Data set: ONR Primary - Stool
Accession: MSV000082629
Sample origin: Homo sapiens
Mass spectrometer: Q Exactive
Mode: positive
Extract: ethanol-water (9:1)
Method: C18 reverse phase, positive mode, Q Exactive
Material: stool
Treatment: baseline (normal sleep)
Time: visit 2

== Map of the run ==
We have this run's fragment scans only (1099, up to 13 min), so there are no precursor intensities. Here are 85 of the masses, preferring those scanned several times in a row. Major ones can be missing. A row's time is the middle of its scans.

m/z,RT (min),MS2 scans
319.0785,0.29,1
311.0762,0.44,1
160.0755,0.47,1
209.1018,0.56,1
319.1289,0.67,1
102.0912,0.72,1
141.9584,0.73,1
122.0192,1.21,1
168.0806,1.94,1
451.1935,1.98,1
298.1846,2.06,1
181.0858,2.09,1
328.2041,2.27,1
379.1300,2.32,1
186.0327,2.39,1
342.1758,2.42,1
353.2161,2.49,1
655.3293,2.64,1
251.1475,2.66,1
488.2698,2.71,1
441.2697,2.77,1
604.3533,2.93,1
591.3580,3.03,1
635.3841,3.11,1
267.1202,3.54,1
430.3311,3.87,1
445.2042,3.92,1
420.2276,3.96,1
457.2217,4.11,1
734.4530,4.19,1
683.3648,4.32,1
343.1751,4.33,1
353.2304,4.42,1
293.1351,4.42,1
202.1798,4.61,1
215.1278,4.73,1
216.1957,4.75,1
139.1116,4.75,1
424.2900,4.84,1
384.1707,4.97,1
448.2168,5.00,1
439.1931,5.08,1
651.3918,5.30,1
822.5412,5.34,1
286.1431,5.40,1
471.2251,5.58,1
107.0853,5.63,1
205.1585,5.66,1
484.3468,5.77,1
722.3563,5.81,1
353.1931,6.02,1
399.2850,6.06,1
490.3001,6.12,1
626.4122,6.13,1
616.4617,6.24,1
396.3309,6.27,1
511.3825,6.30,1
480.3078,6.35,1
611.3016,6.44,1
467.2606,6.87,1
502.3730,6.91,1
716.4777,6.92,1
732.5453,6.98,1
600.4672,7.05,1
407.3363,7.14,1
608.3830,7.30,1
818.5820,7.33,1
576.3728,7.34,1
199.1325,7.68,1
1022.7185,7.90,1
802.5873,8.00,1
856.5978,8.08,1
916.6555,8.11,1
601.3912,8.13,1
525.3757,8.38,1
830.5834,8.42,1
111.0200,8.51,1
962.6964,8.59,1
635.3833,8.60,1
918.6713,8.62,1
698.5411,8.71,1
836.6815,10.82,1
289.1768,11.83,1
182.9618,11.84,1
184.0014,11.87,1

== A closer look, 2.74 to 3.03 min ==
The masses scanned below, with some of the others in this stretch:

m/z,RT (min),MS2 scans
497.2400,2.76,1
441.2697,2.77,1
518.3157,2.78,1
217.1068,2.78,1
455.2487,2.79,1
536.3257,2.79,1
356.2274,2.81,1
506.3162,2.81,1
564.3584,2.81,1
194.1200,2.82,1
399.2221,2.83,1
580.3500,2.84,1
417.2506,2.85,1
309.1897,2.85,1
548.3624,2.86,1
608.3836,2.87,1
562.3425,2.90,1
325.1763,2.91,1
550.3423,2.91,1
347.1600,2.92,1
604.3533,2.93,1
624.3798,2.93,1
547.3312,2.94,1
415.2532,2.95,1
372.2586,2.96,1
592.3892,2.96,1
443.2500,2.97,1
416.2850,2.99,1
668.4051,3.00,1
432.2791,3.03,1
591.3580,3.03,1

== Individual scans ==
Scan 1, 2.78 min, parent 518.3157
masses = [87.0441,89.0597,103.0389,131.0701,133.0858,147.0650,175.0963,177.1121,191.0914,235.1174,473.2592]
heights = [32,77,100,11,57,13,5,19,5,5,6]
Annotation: C22H48NO12+; most likely C22H44O12 as [M+NH4]+. No structure assigned. Confidence 0.94. Class: Carboxylic acids and derivatives.
Chance of each structure for C22H44O12 [M+NH4]+:
  CCOC(=O)COCCOCCOCCOCCOCCOCCOCCOCCOCCO (in silico) (0.20)
  COC(=O)CCOCCOCCOCCOCCOCCOCCOCCOCCOCCO (0.03)
  none of these (0.77)
Peaks:
  87.0441 = C4H7O2+
  89.0597 = C4H9O2+
  103.0389 = C4H7O3+
  131.0701 = C6H11O3+
  147.0650 = C6H11O4+
  175.0963 = C8H15O4+
  177.1121 = C8H17O4+
  191.0914 = C8H15O5+
  235.1174 = C10H19O6+
  473.2592 = C20H41O12+ loss of C2H7N

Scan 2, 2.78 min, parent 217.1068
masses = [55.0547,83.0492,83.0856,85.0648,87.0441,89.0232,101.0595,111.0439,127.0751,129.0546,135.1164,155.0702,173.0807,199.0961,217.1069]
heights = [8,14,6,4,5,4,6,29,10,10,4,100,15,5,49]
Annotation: Composition C10H17O5+; not identified further. Confidence 0.90.
Peaks:
  55.0547 = C4H7+
  83.0492 = C5H7O+
  83.0856 = C6H11+
  85.0648 = C5H9O+
  87.0441 = C4H7O2+
  89.0232 = C3H5O3+
  101.0595 = C5H9O2+
  111.0439 = C6H7O2+
  127.0751 = C7H11O2+ loss of C3H6O3
  129.0546 = C6H9O3+ loss of C4H8O2
  155.0702 = C8H11O3+ loss of C2H6O2
  173.0807 = C8H13O4+ loss of C2H4O
  199.0961 = C10H15O4+ loss of H2O
  217.1069 = C10H17O5+ precursor

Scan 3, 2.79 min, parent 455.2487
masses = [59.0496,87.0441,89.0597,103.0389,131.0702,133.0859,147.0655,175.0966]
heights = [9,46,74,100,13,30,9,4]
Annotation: Composition C20H39O11+; not identified further. Confidence 0.99.
Chance of each structure for C20H38O11 [M+H]+:
  O=C1COCCOCCOCCOCCOCCOCCOCCOCCOCCO1 (in silico) (0.13)
  COC(=O)CCOCCOCCOCCOCCOCCOCCOCCC(=O)OC (0.09)
  none of these (0.78)
Peaks:
  59.0496 = C3H7O+
  87.0441 = C4H7O2+
  89.0597 = C4H9O2+
  103.0389 = C4H7O3+
  131.0702 = C6H11O3+
  147.0655 = C6H11O4+
  175.0966 = C8H15O4+

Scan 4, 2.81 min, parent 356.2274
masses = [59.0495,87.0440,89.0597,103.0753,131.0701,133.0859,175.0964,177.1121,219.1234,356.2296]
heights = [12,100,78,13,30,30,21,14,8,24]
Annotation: C15H34NO8+; most likely C15H30O8 as [M+NH4]+. No structure assigned. Confidence 0.92.
Chance of each structure for C15H30O8 [M+NH4]+:
  COCCOCCOCCOCCOCCOCCC(=O)OC (0.40)
  COCCOCCOCCOCCOCCOCCOCC=O (0.04)
  none of these (0.56)
Peaks:
  59.0495 = C3H7O+
  87.0440 = C4H7O2+
  89.0597 = C4H9O2+
  103.0753 = C5H11O2+
  131.0701 = C6H11O3+
  175.0964 = C8H15O4+
  177.1121 = C8H17O4+
  356.2296 = C15H34NO8+ precursor

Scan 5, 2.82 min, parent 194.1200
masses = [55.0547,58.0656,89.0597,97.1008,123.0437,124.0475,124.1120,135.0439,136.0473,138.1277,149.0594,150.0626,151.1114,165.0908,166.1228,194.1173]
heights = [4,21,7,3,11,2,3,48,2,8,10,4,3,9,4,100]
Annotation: Low-mass fragments fit 89.0597 C4H9O2+, 58.0656 C3H8N+.

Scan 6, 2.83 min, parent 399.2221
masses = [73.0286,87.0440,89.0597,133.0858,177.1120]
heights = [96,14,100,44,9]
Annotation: C17H35O10+; most likely C17H34O10 as [M+H]+. No structure assigned. Confidence 0.93.
Chance of each structure for C17H34O10 [M+H]+:
  O=COCCOCCOCCOCCOCCOCCOCCOCCO (in silico) (0.17)
  O=C(O)CCOCCOCCOCCOCCOCCOCCOCCO (0.15)
  none of these (0.68)
Peaks:
  73.0286 = C3H5O2+
  87.0440 = C4H7O2+
  89.0597 = C4H9O2+
  177.1120 = C8H17O4+

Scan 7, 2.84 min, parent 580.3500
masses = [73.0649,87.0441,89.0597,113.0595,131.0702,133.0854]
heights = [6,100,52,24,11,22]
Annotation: Best ion formula, uncertain: C24H54NO14+. Confidence 0.66. Class: Organooxygen compounds.
Chance of each structure for C24H50O14 [M+NH4]+:
  OCCOCCOCCOCCOCCOCCOCCOCCOCCOCCOCCOCCOO (0.20)
  OCCOCCOCCOCCOCCOCCOOCCOCCOCCOCCOCCOCCO (0.04)
  none of these (0.76)
Peaks:
  73.0649 = C4H9O+
  87.0441 = C4H7O2+
  89.0597 = C4H9O2+
  113.0595 = C6H9O2+
  131.0702 = C6H11O3+

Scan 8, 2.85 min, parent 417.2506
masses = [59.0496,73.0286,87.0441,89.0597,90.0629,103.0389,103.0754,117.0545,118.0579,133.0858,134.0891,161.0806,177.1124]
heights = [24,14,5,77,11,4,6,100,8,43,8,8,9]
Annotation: Tentative formulas, best first: C20H38N2O5P+ 0.10. Low-mass fragments fit 117.0545 C5H9O3+, 103.0754 C5H11O2+, 89.0597 C4H9O2+, 87.0441 C4H7O2+, 73.0286 C3H5O2+, 59.0496 C3H7O+. Commonly read as 89.0597 (polyethylene glycol unit), though other structures fit.

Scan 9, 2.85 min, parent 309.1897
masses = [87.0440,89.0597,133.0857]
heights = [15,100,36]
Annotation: C14H29O7+; most likely C14H28O7 as [M+H]+. No structure assigned. Confidence 0.91.
Chance of each structure:
  21-Crown-7, C1COCCOCCOCCOCCOCCOCCO1 as [M+H]+ (0.41)
  heptaethylene glycol, OCCOCCOCCOCCOCCOCCOCCO as [M+H-H2O]+ (0.40)
  none of these (0.19)
Peaks:
  87.0440 = C4H7O2+
  89.0597 = C4H9O2+

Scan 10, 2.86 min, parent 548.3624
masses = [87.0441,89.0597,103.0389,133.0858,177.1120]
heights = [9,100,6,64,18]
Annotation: C24H54NO12+; most likely C24H50O12 as [M+NH4]+. No structure assigned. Confidence 0.94. Class: Organooxygen compounds.
Chance of each structure for C24H50O12 [M+NH4]+:
  CCOCCOCCOCCOCCOCCOCCOCCOCCOCCOCCOCCO (in silico) (0.13)
  none of these (0.87)
Peaks:
  87.0441 = C4H7O2+
  89.0597 = C4H9O2+
  103.0389 = C4H7O3+
  177.1120 = C8H17O4+

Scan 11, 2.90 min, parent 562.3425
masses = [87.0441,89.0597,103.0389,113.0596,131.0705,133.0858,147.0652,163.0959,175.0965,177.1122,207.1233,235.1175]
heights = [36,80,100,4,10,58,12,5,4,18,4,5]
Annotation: C24H52NO13+; most likely C24H48O13 as [M+NH4]+. No structure assigned. Confidence 0.99. Class: Carboxylic acids and derivatives.
Chance of each structure for C24H48O13 [M+NH4]+:
  CCOC(=O)COCCOCCOCCOCCOCCOCCOCCOCCOCCOCCO (in silico) (0.19)
  COC(=O)CCOCCOCCOCCOCCOCCOCCOCCOCCOCCOCCO (0.03)
  none of these (0.78)
Peaks:
  87.0441 = C4H7O2+
  89.0597 = C4H9O2+
  103.0389 = C4H7O3+
  113.0596 = C6H9O2+
  131.0705 = C6H11O3+
  147.0652 = C6H11O4+
  163.0959 = C7H15O4+
  175.0965 = C8H15O4+
  177.1122 = C8H17O4+
  207.1233 = C9H19O5+
  235.1175 = C10H19O6+

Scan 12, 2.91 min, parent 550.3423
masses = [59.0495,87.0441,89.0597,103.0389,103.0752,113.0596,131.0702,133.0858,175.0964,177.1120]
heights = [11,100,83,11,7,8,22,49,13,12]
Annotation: C23H52NO13+; most likely C23H48O13 as [M+NH4]+. No structure assigned. Confidence 0.88.
Peaks:
  59.0495 = C3H7O+
  87.0441 = C4H7O2+
  89.0597 = C4H9O2+
  103.0389 = C4H7O3+
  103.0752 = C5H11O2+
  113.0596 = C6H9O2+
  131.0702 = C6H11O3+
  175.0964 = C8H15O4+
  177.1120 = C8H17O4+

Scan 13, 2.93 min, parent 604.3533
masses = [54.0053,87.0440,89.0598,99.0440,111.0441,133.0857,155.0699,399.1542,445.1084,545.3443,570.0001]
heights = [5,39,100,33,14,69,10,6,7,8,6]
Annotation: C26H54NO14+; most likely C26H50O14 as [M+NH4]+. No structure assigned. Confidence 0.91.
Chance of each structure for C26H50O14 [M+NH4]+:
  OCCOCCOCCOCCOCCOC1COC2C(OCCOCCOCCOCCOCCO)COC12 (in silico) (0.11)
  OCCOCCOCCOCCOCCOCCOC1COC2C(OCCOCCOCCOCCO)COC12 (in silico) (0.04)
  none of these (0.85)
Peaks:
  87.0440 = C4H7O2+
  89.0598 = C4H9O2+
  99.0440 = C5H7O2+
  111.0441 = C6H7O2+
  155.0699 = C8H11O3+

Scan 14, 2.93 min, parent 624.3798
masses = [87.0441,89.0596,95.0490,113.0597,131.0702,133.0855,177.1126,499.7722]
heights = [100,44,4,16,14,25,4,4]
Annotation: Low-mass fragments fit 131.0702 C6H11O3+, 113.0597 C6H9O2+, 89.0596 C4H9O2+, 87.0441 C4H7O2+. Commonly read as 89.0596 (polyethylene glycol unit), though other structures fit.

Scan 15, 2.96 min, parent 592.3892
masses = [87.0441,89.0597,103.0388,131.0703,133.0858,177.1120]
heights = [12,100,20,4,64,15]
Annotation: C26H58NO13+; most likely C26H54O13 as [M+NH4]+. No structure assigned. Confidence 0.76. Class: Organooxygen compounds.
Chance of each structure for C26H54O13 [M+NH4]+:
  CCOCCOCCOCCOCCOCCOCCOCCOCCOCCOCCOCCOCCO (0.43)
  OCCOCCOCCOCCOCCOCCCCOCCOCCOCCOCCOCCOCCO (0.05)
  none of these (0.52)
Peaks:
  87.0441 = C4H7O2+
  89.0597 = C4H9O2+
  103.0388 = C4H7O3+
  131.0703 = C6H11O3+
  177.1120 = C8H17O4+

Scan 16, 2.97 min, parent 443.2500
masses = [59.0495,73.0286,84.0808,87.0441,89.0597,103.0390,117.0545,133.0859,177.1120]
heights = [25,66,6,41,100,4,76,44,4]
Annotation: C19H39O11+; most likely C19H38O11 as [M+H]+. No structure assigned. Confidence 0.73.
Chance of each structure for C19H38O11 [M+H]+:
  O=COCCOCCOCCOCCOCCOCCOCCOCCOCCO (in silico) (0.17)
  O=C(O)CCOCCOCCOCCOCCOCCOCCOCCOCCO (0.05)
  none of these (0.78)
Peaks:
  59.0495 = C3H7O+
  73.0286 = C3H5O2+
  87.0441 = C4H7O2+
  89.0597 = C4H9O2+
  103.0390 = C4H7O3+
  117.0545 = C5H9O3+
  177.1120 = C8H17O4+

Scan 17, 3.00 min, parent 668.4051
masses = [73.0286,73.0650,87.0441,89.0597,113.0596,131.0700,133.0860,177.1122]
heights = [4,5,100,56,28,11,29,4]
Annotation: Low-mass fragments fit 131.0700 C6H11O3+, 113.0596 C6H9O2+, 89.0597 C4H9O2+, 87.0441 C4H7O2+. Commonly read as 89.0597 (polyethylene glycol unit), though other structures fit.

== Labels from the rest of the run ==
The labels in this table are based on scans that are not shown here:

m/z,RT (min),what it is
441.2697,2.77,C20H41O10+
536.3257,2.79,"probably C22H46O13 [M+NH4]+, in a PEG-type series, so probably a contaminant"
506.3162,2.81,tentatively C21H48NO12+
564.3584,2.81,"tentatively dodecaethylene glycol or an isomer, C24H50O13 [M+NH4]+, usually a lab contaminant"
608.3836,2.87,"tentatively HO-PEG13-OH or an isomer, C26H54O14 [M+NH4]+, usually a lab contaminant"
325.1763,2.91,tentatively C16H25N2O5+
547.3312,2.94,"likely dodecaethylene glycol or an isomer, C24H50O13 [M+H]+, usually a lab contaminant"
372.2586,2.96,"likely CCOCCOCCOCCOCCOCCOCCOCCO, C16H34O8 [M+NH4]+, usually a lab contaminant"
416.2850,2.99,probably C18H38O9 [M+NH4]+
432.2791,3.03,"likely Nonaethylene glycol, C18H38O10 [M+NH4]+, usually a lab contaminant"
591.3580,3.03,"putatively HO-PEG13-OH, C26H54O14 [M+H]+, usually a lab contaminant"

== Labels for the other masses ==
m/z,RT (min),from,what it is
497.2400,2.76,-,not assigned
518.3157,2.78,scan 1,probably C22H44O12 [M+NH4]+
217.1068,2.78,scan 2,C10H17O5+
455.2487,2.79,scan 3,C20H39O11+
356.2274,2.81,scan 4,probably C15H30O8 [M+NH4]+
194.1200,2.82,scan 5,not assigned
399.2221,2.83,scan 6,probably C17H34O10 [M+H]+
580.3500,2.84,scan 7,"tentatively C24H54NO14+, in a PEG-type series, so probably a contaminant"
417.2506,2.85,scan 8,not assigned
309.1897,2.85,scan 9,probably C14H28O7 [M+H]+
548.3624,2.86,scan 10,"probably C24H50O12 [M+NH4]+, in a PEG-type series, so probably a contaminant"
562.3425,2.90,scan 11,probably C24H48O13 [M+NH4]+
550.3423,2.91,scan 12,probably C23H48O13 [M+NH4]+
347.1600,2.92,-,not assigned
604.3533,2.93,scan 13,probably C26H50O14 [M+NH4]+
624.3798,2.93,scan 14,not assigned
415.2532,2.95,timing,"probably [M+H]+ of the molecule that gives 432.2791 (likely Nonaethylene glycol), usually a lab contaminant"
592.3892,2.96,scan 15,"probably C26H54O13 [M+NH4]+, in a PEG-type series, so probably a contaminant"
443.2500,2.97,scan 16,probably C19H38O11 [M+H]+
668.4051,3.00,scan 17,not assigned

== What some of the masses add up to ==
- At 3.03 min, 2 masses probably come from one molecule, likely Nonaethylene glycol (C18H38O10), usually a lab contaminant: 432.2791 [M+NH4]+ and 415.2532 [M+H]+.